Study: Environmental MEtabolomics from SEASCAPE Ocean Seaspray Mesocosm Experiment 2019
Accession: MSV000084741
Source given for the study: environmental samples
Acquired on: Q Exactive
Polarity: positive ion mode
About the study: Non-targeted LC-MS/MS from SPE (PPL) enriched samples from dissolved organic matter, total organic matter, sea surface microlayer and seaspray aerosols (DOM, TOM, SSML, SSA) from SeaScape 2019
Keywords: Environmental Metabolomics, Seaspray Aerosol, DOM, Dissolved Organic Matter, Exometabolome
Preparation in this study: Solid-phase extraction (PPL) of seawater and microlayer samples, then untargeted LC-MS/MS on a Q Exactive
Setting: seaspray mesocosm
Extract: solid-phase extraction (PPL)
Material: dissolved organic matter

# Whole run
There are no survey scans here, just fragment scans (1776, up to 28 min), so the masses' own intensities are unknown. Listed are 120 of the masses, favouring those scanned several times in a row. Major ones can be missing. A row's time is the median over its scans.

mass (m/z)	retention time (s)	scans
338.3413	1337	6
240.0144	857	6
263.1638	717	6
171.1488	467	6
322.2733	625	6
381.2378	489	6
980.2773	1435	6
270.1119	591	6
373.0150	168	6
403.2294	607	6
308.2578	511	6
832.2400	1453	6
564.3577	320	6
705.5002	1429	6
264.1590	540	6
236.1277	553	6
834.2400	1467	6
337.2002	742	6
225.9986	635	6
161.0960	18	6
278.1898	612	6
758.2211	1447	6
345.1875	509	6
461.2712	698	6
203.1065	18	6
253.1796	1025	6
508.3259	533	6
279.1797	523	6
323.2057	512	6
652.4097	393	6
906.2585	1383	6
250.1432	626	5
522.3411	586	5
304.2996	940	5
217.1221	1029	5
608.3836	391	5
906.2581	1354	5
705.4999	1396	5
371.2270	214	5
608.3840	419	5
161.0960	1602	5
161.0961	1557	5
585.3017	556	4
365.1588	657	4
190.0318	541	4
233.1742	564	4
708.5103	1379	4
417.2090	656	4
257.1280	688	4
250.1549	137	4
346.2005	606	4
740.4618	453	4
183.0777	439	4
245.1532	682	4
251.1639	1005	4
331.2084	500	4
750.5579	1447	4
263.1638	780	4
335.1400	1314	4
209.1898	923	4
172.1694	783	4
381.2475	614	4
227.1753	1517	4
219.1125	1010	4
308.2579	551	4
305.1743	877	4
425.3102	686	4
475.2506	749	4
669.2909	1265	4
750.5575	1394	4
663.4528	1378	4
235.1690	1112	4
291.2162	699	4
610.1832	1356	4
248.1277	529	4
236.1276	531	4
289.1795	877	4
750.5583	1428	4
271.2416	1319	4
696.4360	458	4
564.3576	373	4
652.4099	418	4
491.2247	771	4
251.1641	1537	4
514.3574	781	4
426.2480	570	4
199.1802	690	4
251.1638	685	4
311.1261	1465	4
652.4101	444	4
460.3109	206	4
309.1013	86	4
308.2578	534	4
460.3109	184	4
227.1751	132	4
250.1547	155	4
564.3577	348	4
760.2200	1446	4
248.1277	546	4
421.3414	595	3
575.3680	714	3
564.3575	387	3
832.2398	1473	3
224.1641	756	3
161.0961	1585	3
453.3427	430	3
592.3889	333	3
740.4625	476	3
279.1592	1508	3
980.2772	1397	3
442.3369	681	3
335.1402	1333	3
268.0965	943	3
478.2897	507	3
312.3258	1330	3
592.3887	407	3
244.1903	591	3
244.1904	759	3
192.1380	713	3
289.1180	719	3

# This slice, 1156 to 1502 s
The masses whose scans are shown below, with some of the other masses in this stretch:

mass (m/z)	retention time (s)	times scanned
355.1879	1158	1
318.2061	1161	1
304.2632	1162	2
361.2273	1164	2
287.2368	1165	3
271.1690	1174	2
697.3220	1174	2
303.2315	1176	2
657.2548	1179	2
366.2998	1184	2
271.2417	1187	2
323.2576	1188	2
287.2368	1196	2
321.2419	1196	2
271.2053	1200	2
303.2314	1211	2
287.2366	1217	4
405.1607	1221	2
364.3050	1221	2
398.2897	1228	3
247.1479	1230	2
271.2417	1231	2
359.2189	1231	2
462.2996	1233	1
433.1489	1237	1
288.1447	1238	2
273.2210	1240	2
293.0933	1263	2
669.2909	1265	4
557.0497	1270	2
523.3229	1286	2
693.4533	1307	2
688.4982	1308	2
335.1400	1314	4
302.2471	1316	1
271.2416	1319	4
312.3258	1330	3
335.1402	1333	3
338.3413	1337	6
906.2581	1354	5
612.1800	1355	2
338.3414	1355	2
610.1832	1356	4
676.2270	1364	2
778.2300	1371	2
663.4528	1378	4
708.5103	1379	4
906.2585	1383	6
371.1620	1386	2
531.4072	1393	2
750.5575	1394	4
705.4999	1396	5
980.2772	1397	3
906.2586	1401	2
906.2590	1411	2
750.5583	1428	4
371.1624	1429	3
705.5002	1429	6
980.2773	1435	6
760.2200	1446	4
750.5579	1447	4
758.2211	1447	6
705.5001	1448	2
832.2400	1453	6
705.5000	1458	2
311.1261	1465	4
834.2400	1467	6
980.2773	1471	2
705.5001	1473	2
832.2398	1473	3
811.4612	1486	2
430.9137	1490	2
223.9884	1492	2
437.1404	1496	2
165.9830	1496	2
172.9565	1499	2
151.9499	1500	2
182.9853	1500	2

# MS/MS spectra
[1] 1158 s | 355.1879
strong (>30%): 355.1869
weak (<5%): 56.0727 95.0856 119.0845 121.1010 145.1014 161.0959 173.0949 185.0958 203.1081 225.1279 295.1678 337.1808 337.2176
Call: Tentative composition C20H28NaO4+.
Annotated peaks:
  355.1869 C20H28NaO4+ precursor
  295.1678 C20H23O2+
  225.1279 C16H17O+
  185.0958 C13H13O+ (C7H15NaO3 lost)
  173.0949 C12H13O+ (C8H15NaO3 lost)
  161.0959 C11H13O+ (C9H15NaO3 lost)
  145.1014 C11H13+
  121.1010 C9H13+
  119.0845 C9H11+
  95.0856 C7H11+

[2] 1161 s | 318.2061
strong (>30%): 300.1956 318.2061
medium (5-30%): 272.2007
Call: Ion formula C19H28NO3+; adduct and structure open.
Annotated peaks:
  318.2061 C19H28NO3+ precursor
  300.1956 C19H26NO2+ (H2O lost)
  272.2007 C18H26NO+ (CH2O2 lost)

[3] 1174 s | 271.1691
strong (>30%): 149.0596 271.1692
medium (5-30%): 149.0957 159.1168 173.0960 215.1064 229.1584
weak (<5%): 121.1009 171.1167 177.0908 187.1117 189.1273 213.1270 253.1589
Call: Ion formula C18H23O2+; adduct and structure open.
Annotated peaks:
  271.1692 C18H23O2+ precursor
  229.1584 C16H21O+ (C2H2O lost)
  215.1064 C14H15O2+ (C4H8 lost)
  213.1270 C15H17O+ (C3H6O lost)
  189.1273 C13H17O+ (C5H6O lost)
  187.1117 C13H15O+ (C5H8O lost)
  173.0960 C12H13O+ (C6H10O lost)
  171.1167 C13H15+ (C5H8O2 lost)
  159.1168 C12H15+ (C6H8O2 lost)
  149.0957 C10H13O+ (C8H10O lost)
  149.0596 C9H9O2+ (C9H14 lost)
  121.1009 C9H13+ (C9H10O2 lost)

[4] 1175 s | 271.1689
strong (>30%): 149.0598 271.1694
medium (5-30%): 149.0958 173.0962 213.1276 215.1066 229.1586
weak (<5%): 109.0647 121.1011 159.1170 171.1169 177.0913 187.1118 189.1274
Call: Ion formula C18H23O2+; adduct and structure open.
Annotated peaks:
  271.1694 C18H23O2+ precursor
  229.1586 C16H21O+ (C2H2O lost)
  215.1066 C14H15O2+ (C4H8 lost)
  213.1276 C15H17O+ (C3H6O lost)
  189.1274 C13H17O+ (C5H6O lost)
  187.1118 C13H15O+ (C5H8O lost)
  173.0962 C12H13O+ (C6H10O lost)
  171.1169 C13H15+ (C5H8O2 lost)
  159.1170 C12H15+ (C6H8O2 lost)
  149.0958 C10H13O+ (C8H10O lost)
  149.0598 C9H9O2+ (C9H14 lost)
  121.1011 C9H13+ (C9H10O2 lost)
  109.0647 C7H9O+ (C11H14O lost)

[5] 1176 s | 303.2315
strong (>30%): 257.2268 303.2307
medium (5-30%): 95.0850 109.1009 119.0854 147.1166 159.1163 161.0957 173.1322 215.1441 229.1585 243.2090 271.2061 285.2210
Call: Ion formula C20H31O2+; adduct and structure open.
Possible structures for C20H30O2 [M+H]+ (probability):
  C=CC1(C)C=C2CCC3C(C)(C(=O)O)CCCC3(C)C2CC1 13%
  none of these 87%
Annotated peaks:
  303.2307 C20H31O2+ precursor
  285.2210 C20H29O+ (H2O lost)
  257.2268 C19H29+ (CH2O2 lost)
  229.1585 C16H21O+ (C4H10O lost)
  173.1322 C13H17+ (C7H14O2 lost)
  161.0957 C11H13O+ (C9H18O lost)
  159.1163 C12H15+ (C8H16O2 lost)
  147.1166 C11H15+ (C9H16O2 lost)
  119.0854 C9H11+ (C11H20O2 lost)
  109.1009 C8H13+ (C12H18O2 lost)
  95.0850 C7H11+

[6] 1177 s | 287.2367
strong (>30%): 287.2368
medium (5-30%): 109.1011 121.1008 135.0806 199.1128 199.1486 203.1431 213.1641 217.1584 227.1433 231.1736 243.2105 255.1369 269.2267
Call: Ion formula C20H31O+; adduct and structure open.
Annotated peaks:
  287.2368 C20H31O+ precursor
  269.2267 C20H29+ (H2O lost)
  243.2105 C18H27+ (C2H4O lost)
  231.1736 C16H23O+ (C4H8 lost)
  217.1584 C15H21O+ (C5H10 lost)
  213.1641 C16H21+ (C4H10O lost)
  203.1431 C14H19O+ (C6H12 lost)
  199.1486 C15H19+ (C5H12O lost)
  135.0806 C9H11O+ (C11H20 lost)
  121.1008 C9H13+ (C11H18O lost)
  109.1011 C8H13+ (C12H18O lost)

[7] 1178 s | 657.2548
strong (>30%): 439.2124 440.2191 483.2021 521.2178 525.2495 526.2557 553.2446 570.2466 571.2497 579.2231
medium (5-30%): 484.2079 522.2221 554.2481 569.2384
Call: Likely formula C35H36N4O9 ([M+H]+, ion C35H37N4O9+).
Annotated peaks:
  579.2231 C33H31N4O6+ (C2H6O3 lost)
  570.2466 C34H36NO7+ (CHN3O2 lost)
  569.2384 C32H33N4O6+ (C3H4O3 lost)
  526.2557 C31H34N4O4+•
  525.2495 C31H33N4O4+ (C4H4O5 lost)
  521.2178 C31H29N4O4+ (C4H8O5 lost)
  483.2021 C28H27N4O4+ (C7H10O5 lost)
  439.2124 C27H27N4O2+

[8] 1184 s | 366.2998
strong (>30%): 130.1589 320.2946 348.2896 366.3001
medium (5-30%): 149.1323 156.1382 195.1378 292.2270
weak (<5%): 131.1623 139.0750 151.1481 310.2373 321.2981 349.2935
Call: Likely formula C22H39NO3 ([M+H]+, ion C22H40NO3+).
Annotated peaks:
  366.3001 C22H40NO3+ precursor
  348.2896 C22H38NO2+ (H2O lost)
  320.2946 C21H38NO+ (CH2O2 lost)
  310.2373 C18H32NO3+ (C4H8 lost)
  292.2270 C18H30NO2+ (C4H10O lost)
  195.1378 C12H19O2+ (C10H21NO lost)
  156.1382 C9H18NO+
  151.1481 C11H19+
  149.1323 C11H17+
  130.1589 C8H20N+

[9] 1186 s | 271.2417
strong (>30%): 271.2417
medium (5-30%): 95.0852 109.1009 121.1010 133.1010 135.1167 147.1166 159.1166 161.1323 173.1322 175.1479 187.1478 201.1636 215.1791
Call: Ion formula C20H31+; adduct and structure open.
Annotated peaks:
  271.2417 C20H31+ precursor
  215.1791 C16H23+ (C4H8 lost)
  201.1636 C15H21+ (C5H10 lost)
  187.1478 C14H19+ (C6H12 lost)
  175.1479 C13H19+ (C7H12 lost)
  173.1322 C13H17+ (C7H14 lost)
  161.1323 C12H17+ (C8H14 lost)
  159.1166 C12H15+ (C8H16 lost)
  147.1166 C11H15+ (C9H16 lost)
  135.1167 C10H15+ (C10H16 lost)
  133.1010 C10H13+ (C10H18 lost)
  121.1010 C9H13+ (C11H18 lost)
  109.1009 C8H13+ (C12H18 lost)
  95.0852 C7H11+ (C13H20 lost)

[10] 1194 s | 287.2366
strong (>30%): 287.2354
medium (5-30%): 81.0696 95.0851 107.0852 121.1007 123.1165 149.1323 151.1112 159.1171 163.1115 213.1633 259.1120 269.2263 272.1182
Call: Ion formula C20H31O+; adduct and structure open.
Annotated peaks:
  287.2354 C20H31O+ precursor
  269.2263 C20H29+ (H2O lost)
  213.1633 C16H21+ (C4H10O lost)
  163.1115 C11H15O+ (C9H16 lost)
  159.1171 C12H15+ (C8H16O lost)
  151.1112 C10H15O+ (C10H16 lost)
  149.1323 C11H17+ (C9H14O lost)
  123.1165 C9H15+ (C11H16O lost)
  121.1007 C9H13+ (C11H18O lost)
  107.0852 C8H11+ (C12H20O lost)
  95.0851 C7H11+ (C13H20O lost)
  81.0696 C6H9+

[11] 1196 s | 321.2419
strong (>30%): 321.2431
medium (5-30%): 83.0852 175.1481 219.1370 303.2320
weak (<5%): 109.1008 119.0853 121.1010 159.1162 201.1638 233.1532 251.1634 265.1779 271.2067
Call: Ion formula C20H33O3+; adduct and structure open.
Annotated peaks:
  321.2431 C20H33O3+ precursor
  303.2320 C20H31O2+ (H2O lost)
  251.1634 C15H23O3+ (C5H10 lost)
  233.1532 C15H21O2+ (C5H12O lost)
  219.1370 C14H19O2+ (C6H14O lost)
  201.1638 C15H21+ (C5H12O3 lost)
  175.1481 C13H19+ (C7H14O3 lost)
  159.1162 C12H15+ (C8H18O3 lost)
  121.1010 C9H13+
  119.0853 C9H11+
  109.1008 C8H13+
  83.0852 C6H11+

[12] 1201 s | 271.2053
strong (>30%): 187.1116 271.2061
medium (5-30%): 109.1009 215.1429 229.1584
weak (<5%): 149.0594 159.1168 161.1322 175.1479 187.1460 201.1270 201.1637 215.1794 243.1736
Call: Ion formula C19H27O+; adduct and structure open.
Annotated peaks:
  271.2061 C19H27O+ precursor
  243.1736 C17H23O+ (C2H4 lost)
  229.1584 C16H21O+ (C3H6 lost)
  215.1794 C16H23+ (C3H4O lost)
  215.1429 C15H19O+ (C4H8 lost)
  201.1637 C15H21+ (C4H6O lost)
  201.1270 C14H17O+ (C5H10 lost)
  187.1116 C13H15O+ (C6H12 lost)
  175.1479 C13H19+ (C6H8O lost)
  161.1322 C12H17+ (C7H10O lost)
  159.1168 C12H15+ (C7H12O lost)
  109.1009 C8H13+ (C11H14O lost)

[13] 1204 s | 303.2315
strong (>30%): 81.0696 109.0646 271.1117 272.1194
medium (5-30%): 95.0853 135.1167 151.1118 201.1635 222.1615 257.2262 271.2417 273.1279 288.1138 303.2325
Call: Ion formula C20H31O2+; adduct and structure open.
Annotated peaks:
  303.2325 C20H31O2+ precursor
  257.2262 C19H29+ (CH2O2 lost)
  222.1615 C14H22O2+•
  201.1635 C15H21+ (C5H10O2 lost)
  151.1118 C10H15O+ (C10H16O lost)
  135.1167 C10H15+ (C10H16O2 lost)
  109.0646 C7H9O+ (C13H22O lost)
  95.0853 C7H11+
  81.0696 C6H9+

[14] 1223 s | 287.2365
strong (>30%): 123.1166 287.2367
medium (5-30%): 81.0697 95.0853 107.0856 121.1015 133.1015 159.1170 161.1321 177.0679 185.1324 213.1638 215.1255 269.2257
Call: Ion formula C20H31O+; adduct and structure open.
Annotated peaks:
  287.2367 C20H31O+ precursor
  269.2257 C20H29+ (H2O lost)
  213.1638 C16H21+ (C4H10O lost)
  185.1324 C14H17+ (C6H14O lost)
  161.1321 C12H17+ (C8H14O lost)
  159.1170 C12H15+ (C8H16O lost)
  133.1015 C10H13+ (C10H18O lost)
  123.1166 C9H15+ (C11H16O lost)
  121.1015 C9H13+ (C11H18O lost)
  107.0856 C8H11+ (C12H20O lost)
  95.0853 C7H11+ (C13H20O lost)
  81.0697 C6H9+

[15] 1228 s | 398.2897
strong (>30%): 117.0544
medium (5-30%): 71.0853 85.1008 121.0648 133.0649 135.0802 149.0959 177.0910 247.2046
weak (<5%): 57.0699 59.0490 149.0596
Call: Ion formula C22H40NO5+; adduct and structure open.
Annotated peaks:
  247.2046 C17H27O+ (C5H13NO4 lost)
  177.0910 C11H13O2+
  149.0959 C10H13O+
  135.0802 C9H11O+
  133.0649 C9H9O+
  121.0648 C8H9O+
  117.0544 C5H9O3+
  85.1008 C6H13+
  71.0853 C5H11+
  59.0490 C3H7O+

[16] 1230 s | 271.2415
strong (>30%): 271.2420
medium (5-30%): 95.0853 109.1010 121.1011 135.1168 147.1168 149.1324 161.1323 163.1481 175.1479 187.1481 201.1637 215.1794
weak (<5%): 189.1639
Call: Ion formula C20H31+; adduct and structure open.
Annotated peaks:
  271.2420 C20H31+ precursor
  215.1794 C16H23+ (C4H8 lost)
  201.1637 C15H21+ (C5H10 lost)
  189.1639 C14H21+ (C6H10 lost)
  187.1481 C14H19+ (C6H12 lost)
  175.1479 C13H19+ (C7H12 lost)
  163.1481 C12H19+ (C8H12 lost)
  161.1323 C12H17+ (C8H14 lost)
  149.1324 C11H17+ (C9H14 lost)
  147.1168 C11H15+ (C9H16 lost)
  135.1168 C10H15+ (C10H16 lost)
  121.1011 C9H13+ (C11H18 lost)
  109.1010 C8H13+ (C12H18 lost)
  95.0853 C7H11+ (C13H20 lost)

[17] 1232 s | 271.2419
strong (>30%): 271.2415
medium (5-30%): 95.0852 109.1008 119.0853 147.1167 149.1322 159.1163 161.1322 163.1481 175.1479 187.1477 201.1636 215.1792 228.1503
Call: Ion formula C20H31+; adduct and structure open.
Annotated peaks:
  271.2415 C20H31+ precursor
  215.1792 C16H23+ (C4H8 lost)
  201.1636 C15H21+ (C5H10 lost)
  187.1477 C14H19+ (C6H12 lost)
  175.1479 C13H19+ (C7H12 lost)
  163.1481 C12H19+ (C8H12 lost)
  161.1322 C12H17+ (C8H14 lost)
  159.1163 C12H15+ (C8H16 lost)
  149.1322 C11H17+ (C9H14 lost)
  147.1167 C11H15+ (C9H16 lost)
  119.0853 C9H11+ (C11H20 lost)
  109.1008 C8H13+ (C12H18 lost)
  95.0852 C7H11+ (C13H20 lost)

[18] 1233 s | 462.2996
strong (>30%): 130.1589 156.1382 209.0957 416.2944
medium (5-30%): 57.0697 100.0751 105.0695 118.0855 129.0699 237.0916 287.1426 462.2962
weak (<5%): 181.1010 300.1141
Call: Tentative composition C30H40NO3+.
Annotated peaks:
  462.2962 C30H40NO3+ precursor
  416.2944 C29H38NO+ (CH2O2 lost)
  287.1426 C21H19O+ (C9H21NO2 lost)
  209.0957 C15H13O+
  181.1010 C14H13+
  156.1382 C9H18NO+
  130.1589 C8H20N+
  129.0699 C10H9+
  118.0855 C5H12NO2+
  105.0695 C8H9+
  100.0751 C5H10NO+
  57.0697 C4H9+

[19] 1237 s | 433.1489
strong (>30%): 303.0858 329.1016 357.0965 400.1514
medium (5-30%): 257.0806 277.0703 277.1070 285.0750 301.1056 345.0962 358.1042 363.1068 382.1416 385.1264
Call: Likely formula C22H24O9 ([M+H]+, ion C22H25O9+).
Annotated peaks:
  385.1264 C21H21O7+ (CH4O2 lost)
  363.1068 C18H19O8+ (C4H6O lost)
  357.0965 C19H17O7+ (C3H8O2 lost)
  345.0962 C18H17O7+ (C4H8O2 lost)
  329.1016 C18H17O6+ (C4H8O3 lost)
  303.0858 C16H15O6+ (C6H10O3 lost)
  301.1056 C17H17O5+ (C5H8O4 lost)
  285.0750 C16H13O5+ (C6H12O4 lost)
  277.1070 C15H17O5+ (C7H8O4 lost)
  277.0703 C14H13O6+ (C8H12O3 lost)
  257.0806 C15H13O4+ (C7H12O5 lost)

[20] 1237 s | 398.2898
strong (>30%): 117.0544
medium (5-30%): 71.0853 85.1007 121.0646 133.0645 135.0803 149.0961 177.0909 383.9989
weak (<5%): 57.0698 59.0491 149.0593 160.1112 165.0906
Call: Likely formula C22H36O5 ([M+NH4]+, ion C22H40NO5+).
Annotated peaks:
  177.0909 C11H13O2+
  149.0961 C10H13O+
  149.0593 C9H9O2+
  135.0803 C9H11O+
  133.0645 C9H9O+
  121.0646 C8H9O+
  117.0544 C5H9O3+
  85.1007 C6H13+
  71.0853 C5H11+
  59.0491 C3H7O+

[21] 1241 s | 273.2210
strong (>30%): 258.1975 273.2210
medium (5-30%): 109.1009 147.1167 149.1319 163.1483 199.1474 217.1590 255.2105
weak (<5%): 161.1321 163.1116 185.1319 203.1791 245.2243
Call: Ion formula C19H29O+; adduct and structure open.
Annotated peaks:
  273.2210 C19H29O+ precursor
  258.1975 C18H26O+•
  255.2105 C19H27+ (H2O lost)
  217.1590 C15H21O+ (C4H8 lost)
  203.1791 C15H23+ (C4H6O lost)
  199.1474 C15H19+ (C4H10O lost)
  185.1319 C14H17+ (C5H12O lost)
  163.1483 C12H19+ (C7H10O lost)
  163.1116 C11H15O+ (C8H14 lost)
  161.1321 C12H17+ (C7H12O lost)
  149.1319 C11H17+ (C8H12O lost)
  147.1167 C11H15+ (C8H14O lost)
  109.1009 C8H13+ (C11H16O lost)

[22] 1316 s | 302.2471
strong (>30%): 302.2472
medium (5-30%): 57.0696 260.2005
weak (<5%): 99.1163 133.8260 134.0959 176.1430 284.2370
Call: Ion formula C20H32NO+; adduct and structure open.
Annotated peaks:
  302.2472 C20H32NO+ precursor
  284.2370 C20H30N+ (H2O lost)
  260.2005 C17H26NO+ (C3H6 lost)
  176.1430 C12H18N+ (C8H14O lost)
  134.0959 C9H12N+ (C11H20O lost)
  99.1163 C7H15+
  57.0696 C4H9+

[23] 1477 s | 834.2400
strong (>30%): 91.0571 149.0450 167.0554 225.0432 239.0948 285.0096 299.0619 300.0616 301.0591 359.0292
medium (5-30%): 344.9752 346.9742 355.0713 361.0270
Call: Likely siloxane background ion. A better scan would help confirm this.

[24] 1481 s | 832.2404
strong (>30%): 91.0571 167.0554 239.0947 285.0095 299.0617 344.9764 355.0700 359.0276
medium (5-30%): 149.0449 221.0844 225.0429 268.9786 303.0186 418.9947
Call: Likely siloxane background ion.

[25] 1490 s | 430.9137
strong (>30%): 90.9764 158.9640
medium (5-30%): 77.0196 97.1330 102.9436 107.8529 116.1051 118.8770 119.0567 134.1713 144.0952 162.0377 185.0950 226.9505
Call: Likely salt cluster ion.

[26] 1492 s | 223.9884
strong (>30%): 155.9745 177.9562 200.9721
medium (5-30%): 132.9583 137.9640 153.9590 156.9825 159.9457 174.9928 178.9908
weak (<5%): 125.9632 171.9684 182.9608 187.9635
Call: Likely inorganic or metal-containing ion.

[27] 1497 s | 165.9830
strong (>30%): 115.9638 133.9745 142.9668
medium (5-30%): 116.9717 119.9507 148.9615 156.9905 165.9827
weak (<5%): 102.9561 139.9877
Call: Likely inorganic or metal-containing ion.

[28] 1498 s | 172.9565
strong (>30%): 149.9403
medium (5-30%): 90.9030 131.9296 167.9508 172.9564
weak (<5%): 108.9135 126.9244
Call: Likely inorganic or metal-containing ion.

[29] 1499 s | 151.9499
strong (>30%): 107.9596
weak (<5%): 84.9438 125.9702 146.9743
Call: Likely inorganic or metal-containing ion.

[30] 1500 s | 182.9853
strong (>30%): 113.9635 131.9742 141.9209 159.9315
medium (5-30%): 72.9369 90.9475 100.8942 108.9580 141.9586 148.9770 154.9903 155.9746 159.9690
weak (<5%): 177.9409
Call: Likely inorganic or metal-containing ion.

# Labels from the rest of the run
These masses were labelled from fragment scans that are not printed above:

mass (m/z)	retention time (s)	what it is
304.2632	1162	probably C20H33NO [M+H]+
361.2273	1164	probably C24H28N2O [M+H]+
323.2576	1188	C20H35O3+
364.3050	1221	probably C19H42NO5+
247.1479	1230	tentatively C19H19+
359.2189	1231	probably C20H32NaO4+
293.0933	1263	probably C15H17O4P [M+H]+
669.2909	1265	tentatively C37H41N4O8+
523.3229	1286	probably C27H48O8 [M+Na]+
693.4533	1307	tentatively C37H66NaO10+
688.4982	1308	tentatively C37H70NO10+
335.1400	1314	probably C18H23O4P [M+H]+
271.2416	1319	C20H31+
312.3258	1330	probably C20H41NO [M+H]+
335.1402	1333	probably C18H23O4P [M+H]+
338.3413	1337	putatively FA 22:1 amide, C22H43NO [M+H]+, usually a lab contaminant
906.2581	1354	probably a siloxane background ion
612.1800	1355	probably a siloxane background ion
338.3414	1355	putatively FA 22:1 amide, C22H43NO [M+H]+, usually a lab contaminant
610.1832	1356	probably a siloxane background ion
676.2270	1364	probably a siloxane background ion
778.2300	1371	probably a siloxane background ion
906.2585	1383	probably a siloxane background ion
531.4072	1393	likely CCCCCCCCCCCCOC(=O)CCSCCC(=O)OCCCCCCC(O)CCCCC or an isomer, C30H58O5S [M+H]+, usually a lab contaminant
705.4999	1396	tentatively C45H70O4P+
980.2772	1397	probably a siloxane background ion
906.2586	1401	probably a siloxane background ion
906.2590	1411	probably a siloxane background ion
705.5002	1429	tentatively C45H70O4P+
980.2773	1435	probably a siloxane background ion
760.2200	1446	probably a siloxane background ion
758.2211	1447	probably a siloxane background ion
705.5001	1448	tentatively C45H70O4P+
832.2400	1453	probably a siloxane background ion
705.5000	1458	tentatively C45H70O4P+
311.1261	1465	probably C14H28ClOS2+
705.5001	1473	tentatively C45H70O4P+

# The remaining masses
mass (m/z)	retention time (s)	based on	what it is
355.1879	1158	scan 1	tentatively C20H28NaO4+
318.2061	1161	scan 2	C19H28NO3+
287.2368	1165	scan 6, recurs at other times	C20H31O+ (perhaps background, or a peak's tail)
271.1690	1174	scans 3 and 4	C18H23O2+
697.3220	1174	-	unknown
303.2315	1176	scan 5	C20H31O2+
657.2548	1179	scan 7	probably C35H36N4O9 [M+H]+
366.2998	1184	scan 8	probably C22H39NO3 [M+H]+
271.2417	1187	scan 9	C20H31+
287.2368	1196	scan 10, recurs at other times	C20H31O+ (perhaps background, or a peak's tail)
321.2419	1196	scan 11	C20H33O3+
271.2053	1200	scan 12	C19H27O+
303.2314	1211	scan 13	C20H31O2+
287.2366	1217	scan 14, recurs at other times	C20H31O+ (perhaps background, or a peak's tail)
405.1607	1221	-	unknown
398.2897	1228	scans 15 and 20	probably C22H36O5 [M+NH4]+
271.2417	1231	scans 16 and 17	C20H31+
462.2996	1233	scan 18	tentatively C30H40NO3+
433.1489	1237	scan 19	probably C22H24O9 [M+H]+
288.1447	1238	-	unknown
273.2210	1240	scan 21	C19H29O+
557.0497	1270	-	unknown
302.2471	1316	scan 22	C20H32NO+
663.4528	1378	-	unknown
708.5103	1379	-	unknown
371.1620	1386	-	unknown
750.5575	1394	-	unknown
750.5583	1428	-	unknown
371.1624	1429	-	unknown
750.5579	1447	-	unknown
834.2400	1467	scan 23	probably a siloxane background ion
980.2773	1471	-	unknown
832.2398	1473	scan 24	probably a siloxane background ion
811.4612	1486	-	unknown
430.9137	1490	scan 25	probably a salt cluster ion
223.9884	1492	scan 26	probably an inorganic or metal-containing ion
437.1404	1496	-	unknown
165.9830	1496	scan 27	probably an inorganic or metal-containing ion
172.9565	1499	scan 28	probably an inorganic or metal-containing ion
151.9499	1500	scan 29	probably an inorganic or metal-containing ion
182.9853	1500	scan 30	probably an inorganic or metal-containing ion